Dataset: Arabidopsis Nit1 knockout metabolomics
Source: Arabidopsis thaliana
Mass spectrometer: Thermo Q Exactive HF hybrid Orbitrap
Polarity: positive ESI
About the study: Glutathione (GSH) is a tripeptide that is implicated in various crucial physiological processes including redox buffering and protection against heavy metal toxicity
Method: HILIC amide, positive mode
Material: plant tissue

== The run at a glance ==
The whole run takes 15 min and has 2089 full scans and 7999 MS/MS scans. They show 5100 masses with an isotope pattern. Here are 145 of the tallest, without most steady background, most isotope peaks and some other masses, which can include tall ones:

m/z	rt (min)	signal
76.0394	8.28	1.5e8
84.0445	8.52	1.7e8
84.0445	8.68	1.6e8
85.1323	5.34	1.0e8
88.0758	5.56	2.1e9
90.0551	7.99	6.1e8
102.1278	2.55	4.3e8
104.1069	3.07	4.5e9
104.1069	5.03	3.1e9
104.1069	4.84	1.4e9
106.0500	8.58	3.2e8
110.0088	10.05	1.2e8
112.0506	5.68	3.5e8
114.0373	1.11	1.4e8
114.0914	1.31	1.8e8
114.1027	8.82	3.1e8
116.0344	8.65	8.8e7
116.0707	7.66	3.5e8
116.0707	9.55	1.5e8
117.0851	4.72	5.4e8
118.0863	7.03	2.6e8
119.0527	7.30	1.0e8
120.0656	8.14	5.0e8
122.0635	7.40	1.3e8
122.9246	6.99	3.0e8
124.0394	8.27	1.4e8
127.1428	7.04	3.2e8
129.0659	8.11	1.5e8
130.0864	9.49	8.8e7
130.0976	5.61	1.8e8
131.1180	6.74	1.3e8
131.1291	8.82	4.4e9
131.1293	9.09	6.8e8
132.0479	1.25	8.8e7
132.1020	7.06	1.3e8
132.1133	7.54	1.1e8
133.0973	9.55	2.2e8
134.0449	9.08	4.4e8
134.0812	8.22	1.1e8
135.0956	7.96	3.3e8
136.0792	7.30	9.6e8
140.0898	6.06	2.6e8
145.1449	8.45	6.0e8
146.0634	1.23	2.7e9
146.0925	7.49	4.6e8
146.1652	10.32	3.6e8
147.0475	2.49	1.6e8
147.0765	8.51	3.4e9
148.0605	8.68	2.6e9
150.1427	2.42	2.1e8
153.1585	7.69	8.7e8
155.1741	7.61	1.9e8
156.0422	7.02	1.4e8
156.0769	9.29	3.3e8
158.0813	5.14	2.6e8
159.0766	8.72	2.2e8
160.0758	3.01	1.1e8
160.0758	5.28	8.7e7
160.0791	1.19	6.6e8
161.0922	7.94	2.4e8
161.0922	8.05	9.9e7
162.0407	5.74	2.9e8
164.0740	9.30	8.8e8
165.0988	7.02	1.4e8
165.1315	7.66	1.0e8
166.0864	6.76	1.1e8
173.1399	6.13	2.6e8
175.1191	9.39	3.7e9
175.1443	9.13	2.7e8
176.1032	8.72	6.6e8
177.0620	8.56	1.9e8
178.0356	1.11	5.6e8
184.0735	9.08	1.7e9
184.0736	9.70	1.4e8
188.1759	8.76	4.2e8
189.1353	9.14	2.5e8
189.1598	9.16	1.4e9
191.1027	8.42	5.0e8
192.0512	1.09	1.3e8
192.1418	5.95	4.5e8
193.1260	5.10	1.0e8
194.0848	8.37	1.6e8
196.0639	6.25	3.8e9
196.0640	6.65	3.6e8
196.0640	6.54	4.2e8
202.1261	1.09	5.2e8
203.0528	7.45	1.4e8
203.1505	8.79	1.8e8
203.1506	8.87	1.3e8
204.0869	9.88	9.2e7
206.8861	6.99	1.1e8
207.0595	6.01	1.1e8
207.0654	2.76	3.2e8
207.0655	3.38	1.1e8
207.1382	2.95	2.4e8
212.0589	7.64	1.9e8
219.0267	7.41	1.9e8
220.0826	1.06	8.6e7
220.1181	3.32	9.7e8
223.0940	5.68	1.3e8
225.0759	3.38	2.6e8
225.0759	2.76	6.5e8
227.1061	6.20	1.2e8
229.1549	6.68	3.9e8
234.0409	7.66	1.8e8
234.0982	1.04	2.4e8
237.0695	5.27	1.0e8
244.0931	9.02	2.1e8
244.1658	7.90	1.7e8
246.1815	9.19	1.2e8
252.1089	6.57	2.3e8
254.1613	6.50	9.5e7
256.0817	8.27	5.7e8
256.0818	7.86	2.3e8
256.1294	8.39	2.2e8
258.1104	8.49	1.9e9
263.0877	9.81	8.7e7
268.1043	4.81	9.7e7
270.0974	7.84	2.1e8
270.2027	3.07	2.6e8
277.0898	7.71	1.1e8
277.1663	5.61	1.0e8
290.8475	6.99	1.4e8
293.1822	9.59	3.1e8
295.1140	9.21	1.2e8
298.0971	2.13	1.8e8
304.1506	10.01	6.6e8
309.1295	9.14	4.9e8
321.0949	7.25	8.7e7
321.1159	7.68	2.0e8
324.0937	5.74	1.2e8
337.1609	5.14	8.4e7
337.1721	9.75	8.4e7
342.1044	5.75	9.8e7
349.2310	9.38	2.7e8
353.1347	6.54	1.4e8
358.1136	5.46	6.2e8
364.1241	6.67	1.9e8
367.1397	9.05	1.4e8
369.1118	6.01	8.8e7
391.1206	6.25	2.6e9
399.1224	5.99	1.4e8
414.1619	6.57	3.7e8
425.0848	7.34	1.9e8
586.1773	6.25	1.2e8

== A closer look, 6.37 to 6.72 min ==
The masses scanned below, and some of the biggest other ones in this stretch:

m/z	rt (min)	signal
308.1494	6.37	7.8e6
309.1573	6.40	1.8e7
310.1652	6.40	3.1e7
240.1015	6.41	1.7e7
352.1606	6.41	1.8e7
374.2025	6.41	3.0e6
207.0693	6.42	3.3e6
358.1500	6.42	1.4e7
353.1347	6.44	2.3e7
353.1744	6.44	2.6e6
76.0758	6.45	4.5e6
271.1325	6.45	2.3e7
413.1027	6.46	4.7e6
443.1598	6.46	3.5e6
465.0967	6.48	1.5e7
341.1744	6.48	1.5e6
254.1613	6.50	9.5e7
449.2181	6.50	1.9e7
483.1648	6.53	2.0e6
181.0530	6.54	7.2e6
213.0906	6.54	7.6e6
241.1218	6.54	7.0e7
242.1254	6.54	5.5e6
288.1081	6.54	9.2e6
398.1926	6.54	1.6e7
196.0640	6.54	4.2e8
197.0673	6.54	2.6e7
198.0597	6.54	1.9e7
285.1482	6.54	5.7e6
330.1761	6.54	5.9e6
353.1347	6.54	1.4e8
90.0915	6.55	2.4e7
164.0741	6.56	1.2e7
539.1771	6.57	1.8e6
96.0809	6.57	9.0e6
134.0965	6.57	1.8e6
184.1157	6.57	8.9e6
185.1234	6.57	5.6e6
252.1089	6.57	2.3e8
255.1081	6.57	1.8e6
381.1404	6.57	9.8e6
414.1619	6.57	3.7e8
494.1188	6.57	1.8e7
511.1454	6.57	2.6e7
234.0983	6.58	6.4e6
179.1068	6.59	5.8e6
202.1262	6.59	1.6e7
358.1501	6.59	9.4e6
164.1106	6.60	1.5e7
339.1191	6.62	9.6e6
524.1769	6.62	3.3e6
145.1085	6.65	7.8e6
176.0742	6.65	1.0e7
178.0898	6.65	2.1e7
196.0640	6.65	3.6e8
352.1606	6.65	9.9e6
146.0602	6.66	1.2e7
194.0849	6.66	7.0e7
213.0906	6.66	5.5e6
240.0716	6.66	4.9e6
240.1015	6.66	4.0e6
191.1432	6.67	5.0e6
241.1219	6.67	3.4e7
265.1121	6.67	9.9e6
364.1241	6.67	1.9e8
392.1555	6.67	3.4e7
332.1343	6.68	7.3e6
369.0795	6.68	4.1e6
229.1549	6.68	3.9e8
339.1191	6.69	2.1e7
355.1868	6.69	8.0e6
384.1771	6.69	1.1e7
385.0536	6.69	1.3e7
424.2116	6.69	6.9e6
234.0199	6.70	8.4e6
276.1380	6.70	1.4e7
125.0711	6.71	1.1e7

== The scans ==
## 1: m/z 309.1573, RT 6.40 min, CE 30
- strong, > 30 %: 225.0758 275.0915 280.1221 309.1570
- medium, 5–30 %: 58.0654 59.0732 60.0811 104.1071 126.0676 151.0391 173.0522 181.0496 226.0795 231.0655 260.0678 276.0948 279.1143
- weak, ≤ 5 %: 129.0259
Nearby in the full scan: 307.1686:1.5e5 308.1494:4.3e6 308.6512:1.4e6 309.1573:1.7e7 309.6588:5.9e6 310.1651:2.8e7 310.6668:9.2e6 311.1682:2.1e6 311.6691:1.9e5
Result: Likely multiply charged ion. This ion alone may not settle the call.

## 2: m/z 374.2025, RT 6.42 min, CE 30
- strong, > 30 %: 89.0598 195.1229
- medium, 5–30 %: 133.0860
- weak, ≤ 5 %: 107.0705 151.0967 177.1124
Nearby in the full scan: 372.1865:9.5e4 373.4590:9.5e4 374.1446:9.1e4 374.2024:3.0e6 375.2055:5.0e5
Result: [M+NH4]+ of C14H28O10; a weak lead is OCCOCCOCCOCCOC1OC(CO)C(O)C(O)C1O or something close to it. Likely class: Organooxygen compounds.
Peak formulas, by exact mass:
195.1229 C8H19O5+
177.1124 C8H17O4+
133.0860 C6H13O3+
89.0598 C4H9O2+

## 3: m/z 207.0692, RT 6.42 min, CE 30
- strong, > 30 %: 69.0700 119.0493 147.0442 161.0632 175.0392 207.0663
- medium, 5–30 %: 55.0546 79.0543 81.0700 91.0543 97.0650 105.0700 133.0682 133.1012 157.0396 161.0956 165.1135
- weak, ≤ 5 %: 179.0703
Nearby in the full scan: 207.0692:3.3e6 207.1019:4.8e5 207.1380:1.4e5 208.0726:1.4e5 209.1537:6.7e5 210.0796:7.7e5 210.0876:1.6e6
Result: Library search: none. Formula: undetermined. Neutral losses: CH2O2 to 161.0632, C2H2O3 to 133.0682. Fragments with one fitting formula: 133.1012 C10H13+, 105.0700 C8H9+, 97.0650 C6H9O+, 91.0543 C7H7+, 81.0700 C6H9+, 79.0543 C6H7+, 69.0700 C5H9+, 55.0546 C4H7+.

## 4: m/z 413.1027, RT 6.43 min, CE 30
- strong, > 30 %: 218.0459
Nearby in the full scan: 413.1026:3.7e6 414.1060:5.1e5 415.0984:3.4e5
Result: [2M+Na]+ of C6H13NO4S; a weak lead is MES, O=S(=O)(O)CCN1CCOCC1 or something close to it. This ion alone may not settle the call.

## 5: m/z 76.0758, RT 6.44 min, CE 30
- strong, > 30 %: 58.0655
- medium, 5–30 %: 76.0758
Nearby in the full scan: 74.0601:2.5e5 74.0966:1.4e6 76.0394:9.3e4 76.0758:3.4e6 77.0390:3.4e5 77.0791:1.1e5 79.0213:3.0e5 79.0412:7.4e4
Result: [M+H]+ of C3H9NO, probably 1-Amino-2-propanol, CC(O)CN. Likely class: Organonitrogen compounds.
Peak formulas, by exact mass:
76.0758 C3H10NO+ (precursor)
58.0655 C3H8N+ (loss of H2O)
Candidates for C3H9NO [M+H]+, with the chance of each:
0.73 1-Amino-2-propanol, CC(O)CN
0.08 3-Amino-1-propanol, NCCCO
0.06 Alaninol, CC(N)CO
0.13 something else

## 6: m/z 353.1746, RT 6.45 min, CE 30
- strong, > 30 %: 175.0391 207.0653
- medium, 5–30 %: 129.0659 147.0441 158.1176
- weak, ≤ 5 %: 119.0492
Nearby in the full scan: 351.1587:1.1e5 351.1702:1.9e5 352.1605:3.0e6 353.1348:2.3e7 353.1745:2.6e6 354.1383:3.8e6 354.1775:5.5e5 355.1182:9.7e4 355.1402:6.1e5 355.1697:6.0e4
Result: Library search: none. Formula: undetermined. Fragments with one fitting formula: 158.1176 C8H16NO2+, 129.0659 C5H9N2O2+. The spectrum may be mixed.

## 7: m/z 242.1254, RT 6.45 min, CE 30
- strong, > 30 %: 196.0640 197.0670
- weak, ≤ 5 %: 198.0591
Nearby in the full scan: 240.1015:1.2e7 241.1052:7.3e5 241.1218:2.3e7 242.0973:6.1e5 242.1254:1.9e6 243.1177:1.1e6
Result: Best ion formula, uncertain: C8H21N2O4S+. What was isolated is the M+1 isotope of that ion.

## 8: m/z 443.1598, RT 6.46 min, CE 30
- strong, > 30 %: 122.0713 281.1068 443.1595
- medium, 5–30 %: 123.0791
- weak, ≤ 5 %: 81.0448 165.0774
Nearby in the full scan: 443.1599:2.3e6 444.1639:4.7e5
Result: Best ion formula, uncertain: C18H27N4O7S+.
Peak formulas, by exact mass:
443.1595 C18H27N4O7S+ (precursor)
281.1068 C12H17N4O2S+
123.0791 C6H9N3+•
122.0713 C6H8N3+
Candidates for C18H26N4O7S [M+H]+, with the chance of each:
0.17 Cc1ncc(Cn2c(C)c(CCOC3OC(CO)C(O)C(O)C3O)sc2=O)c(N)n1 (in silico)
0.83 something else

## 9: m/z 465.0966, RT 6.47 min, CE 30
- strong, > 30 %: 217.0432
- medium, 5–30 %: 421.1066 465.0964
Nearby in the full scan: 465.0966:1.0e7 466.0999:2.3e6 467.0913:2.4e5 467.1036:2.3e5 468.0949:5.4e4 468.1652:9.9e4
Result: [M+H]+ of C20H20N2O9S; a weak lead is Hydroxycamalexin-#1 O-Malonylhexoside, O=C(O)CC(=O)OCC1OC(Oc2ccc3[nH]cc(-c4nccs4)c3c2)C(O)C(O)C1O or something close to it. Likely class: Indoles and derivatives.
Peak formulas, by exact mass:
465.0964 C20H21N2O9S+ (precursor)
421.1066 C19H21N2O7S+ (loss of CO2)
217.0432 C11H9N2OS+

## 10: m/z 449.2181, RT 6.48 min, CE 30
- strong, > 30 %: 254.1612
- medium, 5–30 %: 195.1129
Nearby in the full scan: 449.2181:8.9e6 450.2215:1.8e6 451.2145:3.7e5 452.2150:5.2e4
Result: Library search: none. Formula: undetermined.

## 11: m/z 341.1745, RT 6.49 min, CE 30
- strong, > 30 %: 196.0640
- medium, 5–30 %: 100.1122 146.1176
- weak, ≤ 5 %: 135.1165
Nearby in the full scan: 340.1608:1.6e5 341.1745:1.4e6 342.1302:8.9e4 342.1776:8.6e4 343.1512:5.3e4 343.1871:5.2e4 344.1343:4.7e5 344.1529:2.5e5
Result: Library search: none. Formula candidates: C13H29N2O6S+ 0.38. Fragments with one fitting formula: 146.1176 C7H16NO2+, 100.1122 C6H14N+.

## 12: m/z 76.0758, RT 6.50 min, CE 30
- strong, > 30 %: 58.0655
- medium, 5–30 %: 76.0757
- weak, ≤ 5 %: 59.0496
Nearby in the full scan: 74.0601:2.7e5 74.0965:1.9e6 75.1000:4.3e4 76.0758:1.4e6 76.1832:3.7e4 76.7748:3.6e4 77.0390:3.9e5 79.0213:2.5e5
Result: [M+H]+ of C3H9NO, probably 1-Amino-2-propanol, CC(O)CN. Likely class: Organonitrogen compounds.
Peak formulas, by exact mass:
76.0757 C3H10NO+ (precursor)
58.0655 C3H8N+ (loss of H2O)
Candidates for C3H9NO [M+H]+, with the chance of each:
0.73 1-Amino-2-propanol, CC(O)CN
0.08 3-Amino-1-propanol, NCCCO
0.06 Alaninol, CC(N)CO
0.13 something else

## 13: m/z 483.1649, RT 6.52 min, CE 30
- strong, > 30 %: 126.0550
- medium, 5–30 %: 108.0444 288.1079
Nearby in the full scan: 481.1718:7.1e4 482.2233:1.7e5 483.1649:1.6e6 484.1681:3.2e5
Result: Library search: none. Formula candidates: C18H31N2O11S+ 0.23. Fragments with one fitting formula: 126.0550 C6H8NO2+, 108.0444 C6H6NO+.

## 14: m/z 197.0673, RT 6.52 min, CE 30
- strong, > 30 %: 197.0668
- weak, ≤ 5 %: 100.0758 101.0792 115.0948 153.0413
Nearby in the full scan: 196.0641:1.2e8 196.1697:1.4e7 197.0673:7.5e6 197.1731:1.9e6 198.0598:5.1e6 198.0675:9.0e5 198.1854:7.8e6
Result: Ion formula C6H14NO4S+; adduct and structure open. What was isolated is the M+1 isotope of that ion.

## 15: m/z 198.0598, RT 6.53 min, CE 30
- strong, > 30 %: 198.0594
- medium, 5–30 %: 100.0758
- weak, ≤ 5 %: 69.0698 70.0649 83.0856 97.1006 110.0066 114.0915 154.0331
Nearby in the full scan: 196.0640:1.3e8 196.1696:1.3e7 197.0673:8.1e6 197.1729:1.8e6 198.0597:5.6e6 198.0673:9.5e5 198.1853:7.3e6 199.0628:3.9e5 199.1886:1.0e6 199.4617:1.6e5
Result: [M+H]+ of C6H12FNO3S, probably 2-morpholin-4-ylethanesulfonyl fluoride, O=S(=O)(F)CCN1CCOCC1. The spectrum may be mixed.
Peak formulas, by exact mass:
198.0594 C6H13FNO3S+ (precursor)
154.0331 C4H9FNO2S+ (loss of C2H4O)
114.0915 C6H12NO+ from *CCN1CCOCC1
100.0758 C5H10NO+ methylene-morpholinium
83.0856 C6H11+
70.0649 C4H8N+
69.0698 C5H9+
Candidates for C6H12FNO3S [M+H]+, with the chance of each:
0.75 2-morpholin-4-ylethanesulfonyl fluoride, O=S(=O)(F)CCN1CCOCC1
0.25 something else

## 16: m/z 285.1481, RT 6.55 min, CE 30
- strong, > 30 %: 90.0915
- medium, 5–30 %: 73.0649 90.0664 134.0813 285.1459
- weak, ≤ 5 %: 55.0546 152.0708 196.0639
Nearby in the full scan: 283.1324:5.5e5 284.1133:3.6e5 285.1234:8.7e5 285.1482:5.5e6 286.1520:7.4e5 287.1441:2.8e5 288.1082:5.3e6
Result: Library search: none. Formula candidates: C10H25N2O5S+ 0.29. Fragments with one fitting formula: 134.0813 C5H12NO3+, 90.0915 C4H12NO+, 73.0649 C4H9O+.

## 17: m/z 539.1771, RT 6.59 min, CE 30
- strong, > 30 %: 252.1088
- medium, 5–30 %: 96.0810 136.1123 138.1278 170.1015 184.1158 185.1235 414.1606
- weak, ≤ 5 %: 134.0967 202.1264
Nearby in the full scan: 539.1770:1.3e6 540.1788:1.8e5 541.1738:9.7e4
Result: Best ion formula, uncertain: C18H39N2O10S3+.
Peak formulas, by exact mass:
184.1158 C10H18NS+
138.1278 C9H16N+
136.1123 C9H14N+
96.0810 C6H10N+
Candidates for C18H35NO10S3 [M+NH4]+, with the chance of each:
0.43 Glucocamelinin, C[S+]([O-])CCCCCCCCCCC(=NOS(=O)(=O)O)SC1OC(CO)C(O)C(O)C1O
0.57 something else

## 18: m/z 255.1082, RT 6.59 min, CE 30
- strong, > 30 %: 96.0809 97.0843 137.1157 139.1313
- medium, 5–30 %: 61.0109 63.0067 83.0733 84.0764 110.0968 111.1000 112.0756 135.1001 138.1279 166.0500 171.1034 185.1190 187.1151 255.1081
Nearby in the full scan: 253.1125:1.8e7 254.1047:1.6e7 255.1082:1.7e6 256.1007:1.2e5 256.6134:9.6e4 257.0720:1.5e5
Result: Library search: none. Formula: undetermined. Fragments with one fitting formula: 112.0756 C6H10NO+, 96.0809 C6H10N+.

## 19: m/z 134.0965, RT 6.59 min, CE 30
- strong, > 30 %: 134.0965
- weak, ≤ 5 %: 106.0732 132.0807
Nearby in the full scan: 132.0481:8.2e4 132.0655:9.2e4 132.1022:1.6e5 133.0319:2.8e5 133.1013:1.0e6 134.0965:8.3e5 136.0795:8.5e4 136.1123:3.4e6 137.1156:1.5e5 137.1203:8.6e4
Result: Ion formula C9H12N+; adduct and structure open. This scan alone may not settle the call.

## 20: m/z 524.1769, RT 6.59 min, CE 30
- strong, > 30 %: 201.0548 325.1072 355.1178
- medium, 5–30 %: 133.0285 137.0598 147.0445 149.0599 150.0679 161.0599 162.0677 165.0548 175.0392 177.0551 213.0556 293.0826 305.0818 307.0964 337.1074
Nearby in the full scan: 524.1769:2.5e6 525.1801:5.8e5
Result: [M+NH4]+ of C24H26O12; best candidate, uncertain: Feruloylmalate(4-O-8)Coniferyl alcohol-2, COc1cc(C(O)C(CO)Oc2ccc(C=CC(=O)OC(CC(=O)O)C(=O)O)cc2OC)ccc1O.
Peak formulas, by exact mass:
355.1178 C20H19O6+
325.1072 C19H17O5+
213.0556 C13H9O3+
201.0548 C12H9O3+
177.0551 C10H9O3+
175.0392 C10H7O3+
165.0548 C9H9O3+
161.0599 C10H9O2+
149.0599 C9H9O2+
147.0445 C9H7O2+
137.0598 C8H9O2+
133.0285 C8H5O2+
Candidates for C24H26O12 [M+NH4]+, with the chance of each:
0.61 Feruloylmalate(4-O-8)Coniferyl alcohol-2, COc1cc(C(O)C(CO)Oc2ccc(C=CC(=O)OC(CC(=O)O)C(=O)O)cc2OC)ccc1O
0.39 something else

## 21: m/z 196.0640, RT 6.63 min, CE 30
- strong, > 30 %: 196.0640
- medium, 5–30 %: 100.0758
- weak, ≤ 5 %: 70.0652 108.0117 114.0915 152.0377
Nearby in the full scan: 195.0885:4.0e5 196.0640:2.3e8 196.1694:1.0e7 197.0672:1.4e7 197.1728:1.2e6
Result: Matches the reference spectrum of MES. Formula C6H13NO4S, ion [M+H]+, structure O=S(=O)(O)CCN1CCOCC1. (Oxazinanes).
Peak formulas, by exact mass:
196.0640 C6H14NO4S+ (precursor)
152.0377 C4H10NO3S+ (loss of C2H4O)
114.0915 C6H12NO+ from *CCN1CCOCC1
108.0117 C2H6NO2S+ (loss of C4H8O2)
100.0758 C5H10NO+ methylene-morpholinium
70.0652 C4H8N+

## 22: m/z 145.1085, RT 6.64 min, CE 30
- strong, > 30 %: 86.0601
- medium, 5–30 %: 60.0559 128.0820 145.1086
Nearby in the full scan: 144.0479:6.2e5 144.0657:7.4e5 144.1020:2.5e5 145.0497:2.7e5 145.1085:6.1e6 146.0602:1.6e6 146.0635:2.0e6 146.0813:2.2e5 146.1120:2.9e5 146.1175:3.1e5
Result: [M+H]+ of C5H12N4O, probably 4-guanidinobutanamide, NC(=O)CCCN=C(N)N.
Peak formulas, by exact mass:
145.1086 C5H13N4O+ (precursor)
128.0820 C5H10N3O+ (loss of NH3)
86.0601 C4H8NO+ from *CCCC(N)=O
Candidates for C5H12N4O [M+H]+, with the chance of each:
0.82 4-guanidinobutanamide, NC(=O)CCCN=C(N)N
0.18 something else

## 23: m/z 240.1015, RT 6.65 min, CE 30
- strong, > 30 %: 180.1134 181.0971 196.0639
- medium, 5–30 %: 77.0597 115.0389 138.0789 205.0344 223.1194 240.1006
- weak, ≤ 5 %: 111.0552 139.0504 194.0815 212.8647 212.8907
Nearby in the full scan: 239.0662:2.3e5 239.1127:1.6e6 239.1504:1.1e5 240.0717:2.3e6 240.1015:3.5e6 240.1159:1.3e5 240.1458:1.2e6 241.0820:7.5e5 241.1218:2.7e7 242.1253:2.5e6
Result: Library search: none. Formula: undetermined. Fragments with one fitting formula: 77.0597 C3H9O2+. The spectrum may be mixed.

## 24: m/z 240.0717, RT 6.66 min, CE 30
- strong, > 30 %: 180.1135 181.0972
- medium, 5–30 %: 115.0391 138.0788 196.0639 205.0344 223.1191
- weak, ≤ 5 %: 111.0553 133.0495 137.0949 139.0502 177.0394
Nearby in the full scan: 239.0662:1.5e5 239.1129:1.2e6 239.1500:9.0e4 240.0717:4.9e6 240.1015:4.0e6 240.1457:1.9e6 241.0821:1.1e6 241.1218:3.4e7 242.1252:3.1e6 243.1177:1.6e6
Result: Ion formula C7H14NO8+; adduct and structure open. This scan alone may not settle the call. Much of the strong signal is not assigned to this ion. The spectrum may be mixed.

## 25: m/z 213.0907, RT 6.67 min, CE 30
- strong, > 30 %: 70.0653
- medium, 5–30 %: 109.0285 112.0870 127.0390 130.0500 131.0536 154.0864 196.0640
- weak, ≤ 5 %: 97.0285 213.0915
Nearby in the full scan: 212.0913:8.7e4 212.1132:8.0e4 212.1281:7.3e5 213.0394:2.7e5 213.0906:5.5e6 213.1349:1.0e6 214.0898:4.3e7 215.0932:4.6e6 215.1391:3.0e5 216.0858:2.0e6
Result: Comes out with scan 21, and the two masses fit one molecule, C6H13NO4S, as [M+H]+ there and [M+NH4]+ here. [M+NH4]+ of C6H13NO4S; best candidate, uncertain: MES, O=S(=O)(O)CCN1CCOCC1. This ion alone may not settle the call.
Peak formulas, by exact mass:
213.0915 C6H17N2O4S+ (precursor)
196.0640 C6H14NO4S+ (loss of NH3)
130.0500 C5H8NO3+
109.0285 C6H5O2+
70.0653 C4H8N+

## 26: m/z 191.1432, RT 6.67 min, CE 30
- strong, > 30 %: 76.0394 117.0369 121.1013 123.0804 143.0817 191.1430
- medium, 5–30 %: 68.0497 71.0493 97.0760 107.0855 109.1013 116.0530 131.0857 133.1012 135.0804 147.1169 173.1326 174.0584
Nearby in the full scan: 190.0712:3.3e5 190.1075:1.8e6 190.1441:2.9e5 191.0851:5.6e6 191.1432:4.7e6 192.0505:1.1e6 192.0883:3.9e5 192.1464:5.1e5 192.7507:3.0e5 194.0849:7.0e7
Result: Ion formula C13H19O+; adduct and structure open. The spectrum may be mixed.

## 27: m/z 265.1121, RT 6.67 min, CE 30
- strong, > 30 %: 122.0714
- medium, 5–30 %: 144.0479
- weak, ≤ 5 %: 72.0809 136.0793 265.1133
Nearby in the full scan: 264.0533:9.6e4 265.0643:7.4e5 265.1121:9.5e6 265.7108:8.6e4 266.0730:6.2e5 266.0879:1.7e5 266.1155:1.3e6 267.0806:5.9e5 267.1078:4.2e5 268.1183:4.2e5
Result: Ion formula C12H17N4OS+; adduct and structure open. Likely class: Diazines. This scan alone may not settle the call.
Peak formulas, by exact mass:
265.1133 C12H17N4OS+ (precursor)
144.0479 C6H10NOS+
122.0714 C6H8N3+

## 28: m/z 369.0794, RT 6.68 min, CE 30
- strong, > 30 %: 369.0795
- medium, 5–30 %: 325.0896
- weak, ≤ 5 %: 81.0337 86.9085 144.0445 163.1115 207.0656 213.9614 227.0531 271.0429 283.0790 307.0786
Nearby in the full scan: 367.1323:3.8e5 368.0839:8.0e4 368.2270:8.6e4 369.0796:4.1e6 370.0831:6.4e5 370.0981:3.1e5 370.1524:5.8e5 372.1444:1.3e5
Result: C14H18NaO10+; most likely C14H18O10 as [M+Na]+. No structure assigned. Likely class: Organooxygen compounds.
Peak formulas, by exact mass:
369.0795 C14H18NaO10+ (precursor)
325.0896 C13H18NaO8+ (loss of CO2)
283.0790 C11H16NaO7+ (loss of C3H2O3)
271.0429 C9H12NaO8+ (loss of C5H6O2)
207.0656 C11H11O4+
81.0337 C5H5O+
Candidates for C14H18O10 [M+Na]+, with the chance of each:
0.17 O=C(O)CC(=O)OCC1OC(OCc2ccco2)C(O)C(O)C1O (in silico)
0.83 something else

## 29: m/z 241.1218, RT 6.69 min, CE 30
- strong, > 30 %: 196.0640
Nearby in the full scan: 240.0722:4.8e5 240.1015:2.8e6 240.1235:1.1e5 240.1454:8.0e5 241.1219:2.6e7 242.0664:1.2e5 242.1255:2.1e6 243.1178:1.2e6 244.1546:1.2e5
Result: Ion formula C8H21N2O4S+; adduct and structure open. This scan alone may not settle the call.
Peak formulas, by exact mass:
196.0640 C6H14NO4S+ (loss of C2H7N)

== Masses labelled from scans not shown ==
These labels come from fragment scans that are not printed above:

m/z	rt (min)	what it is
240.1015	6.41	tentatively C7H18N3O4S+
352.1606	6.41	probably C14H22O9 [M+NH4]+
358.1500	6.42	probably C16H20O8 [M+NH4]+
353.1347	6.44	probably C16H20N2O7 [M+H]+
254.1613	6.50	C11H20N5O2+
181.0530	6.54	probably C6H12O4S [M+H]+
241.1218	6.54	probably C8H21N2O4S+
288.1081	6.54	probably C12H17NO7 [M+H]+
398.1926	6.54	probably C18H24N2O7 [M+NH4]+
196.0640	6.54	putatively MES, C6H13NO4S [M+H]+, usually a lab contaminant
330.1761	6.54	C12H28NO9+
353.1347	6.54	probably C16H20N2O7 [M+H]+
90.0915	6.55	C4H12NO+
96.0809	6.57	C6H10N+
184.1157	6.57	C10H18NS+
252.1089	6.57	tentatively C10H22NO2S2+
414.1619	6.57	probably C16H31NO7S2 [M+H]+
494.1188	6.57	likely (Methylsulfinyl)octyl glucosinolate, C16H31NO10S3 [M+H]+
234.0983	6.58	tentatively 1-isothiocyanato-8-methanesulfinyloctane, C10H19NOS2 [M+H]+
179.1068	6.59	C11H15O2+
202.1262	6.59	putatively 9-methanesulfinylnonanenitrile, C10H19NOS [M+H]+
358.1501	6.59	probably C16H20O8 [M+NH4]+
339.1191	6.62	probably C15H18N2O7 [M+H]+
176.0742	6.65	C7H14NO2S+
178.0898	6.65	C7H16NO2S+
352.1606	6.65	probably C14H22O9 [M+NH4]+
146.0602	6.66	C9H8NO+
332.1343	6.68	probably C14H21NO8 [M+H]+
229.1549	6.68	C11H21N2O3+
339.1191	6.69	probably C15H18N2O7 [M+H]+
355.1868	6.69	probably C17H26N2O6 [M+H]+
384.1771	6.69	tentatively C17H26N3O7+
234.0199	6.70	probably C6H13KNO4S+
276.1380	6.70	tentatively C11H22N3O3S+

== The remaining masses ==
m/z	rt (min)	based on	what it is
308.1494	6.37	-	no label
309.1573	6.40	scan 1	probably a multiply charged ion
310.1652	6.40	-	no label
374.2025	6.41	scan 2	tentatively OCCOCCOCCOCCOC1OC(CO)C(O)C(O)C1O or an isomer, C14H28O10 [M+NH4]+, usually a lab contaminant
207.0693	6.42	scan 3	no label
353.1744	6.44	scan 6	no label
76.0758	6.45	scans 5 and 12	likely 1-Amino-2-propanol, C3H9NO [M+H]+
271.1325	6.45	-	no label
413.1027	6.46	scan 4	tentatively MES or an isomer, C6H13NO4S [2M+Na]+, usually a lab contaminant
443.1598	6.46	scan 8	tentatively C18H27N4O7S+
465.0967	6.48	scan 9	tentatively Hydroxycamalexin-#1 O-Malonylhexoside or an isomer, C20H20N2O9S [M+H]+
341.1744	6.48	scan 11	no label
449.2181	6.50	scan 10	no label
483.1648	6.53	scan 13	no label
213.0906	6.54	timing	probably [M+NH4]+ of the molecule that gives 196.0640 (putatively MES), usually a lab contaminant
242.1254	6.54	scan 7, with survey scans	probably an isotope peak of 241.1218
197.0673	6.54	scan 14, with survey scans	probably an isotope peak of 196.0640
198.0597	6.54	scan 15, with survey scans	probably an isotope peak of 196.0640, and not the ion that its scan alone suggests
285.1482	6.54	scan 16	no label
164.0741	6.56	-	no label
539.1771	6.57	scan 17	tentatively C18H39N2O10S3+
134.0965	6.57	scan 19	probably C9H12N+
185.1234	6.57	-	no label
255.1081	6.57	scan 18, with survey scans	probably an isotope peak of 252.1089
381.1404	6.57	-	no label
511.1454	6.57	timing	probably [M+NH4]+ of the molecule that gives 494.1188 (likely (Methylsulfinyl)octyl glucosinolate)
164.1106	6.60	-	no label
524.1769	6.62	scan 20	tentatively Feruloylmalate(4-O-8)Coniferyl alcohol-2, C24H26O12 [M+NH4]+
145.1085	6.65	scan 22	likely 4-guanidinobutanamide, C5H12N4O [M+H]+
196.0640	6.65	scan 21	putatively MES, C6H13NO4S [M+H]+, usually a lab contaminant
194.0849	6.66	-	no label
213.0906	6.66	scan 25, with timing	probably [M+NH4]+ of the molecule that gives 196.0640 (putatively MES), usually a lab contaminant
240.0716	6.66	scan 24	probably C7H14NO8+ (the spectrum may be mixed)
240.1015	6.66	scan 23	no label
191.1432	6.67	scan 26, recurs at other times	probably C13H19O+ (the spectrum may be mixed) (perhaps background, or a peak's tail)
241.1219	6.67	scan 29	probably C8H21N2O4S+
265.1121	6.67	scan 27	probably C12H17N4OS+
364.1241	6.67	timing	probably [M+NH4]+ of the molecule that gives 369.0795 (C14H18O10)
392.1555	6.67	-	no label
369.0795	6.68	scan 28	probably C14H18O10 [M+Na]+
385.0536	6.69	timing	probably [M+K]+ of the molecule that gives 369.0795 (C14H18O10)
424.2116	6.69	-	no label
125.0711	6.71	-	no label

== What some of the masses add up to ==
- At 6.54 min, 2 masses probably come from one molecule, putatively MES (C6H13NO4S), usually a lab contaminant: 196.0640 [M+H]+ and 213.0906 [M+NH4]+.
- At 6.57 min, 2 masses probably come from one molecule, likely (Methylsulfinyl)octyl glucosinolate (C16H31NO10S3): 494.1188 [M+H]+ and 511.1454 [M+NH4]+.
- At 6.65 min, 2 masses probably come from one molecule, putatively MES (C6H13NO4S), usually a lab contaminant: 196.0640 [M+H]+ and 213.0906 [M+NH4]+.
- At 6.68 min, 3 masses probably come from one molecule, C14H18O10: 369.0795 [M+Na]+, 364.1241 [M+NH4]+ and 385.0536 [M+K]+.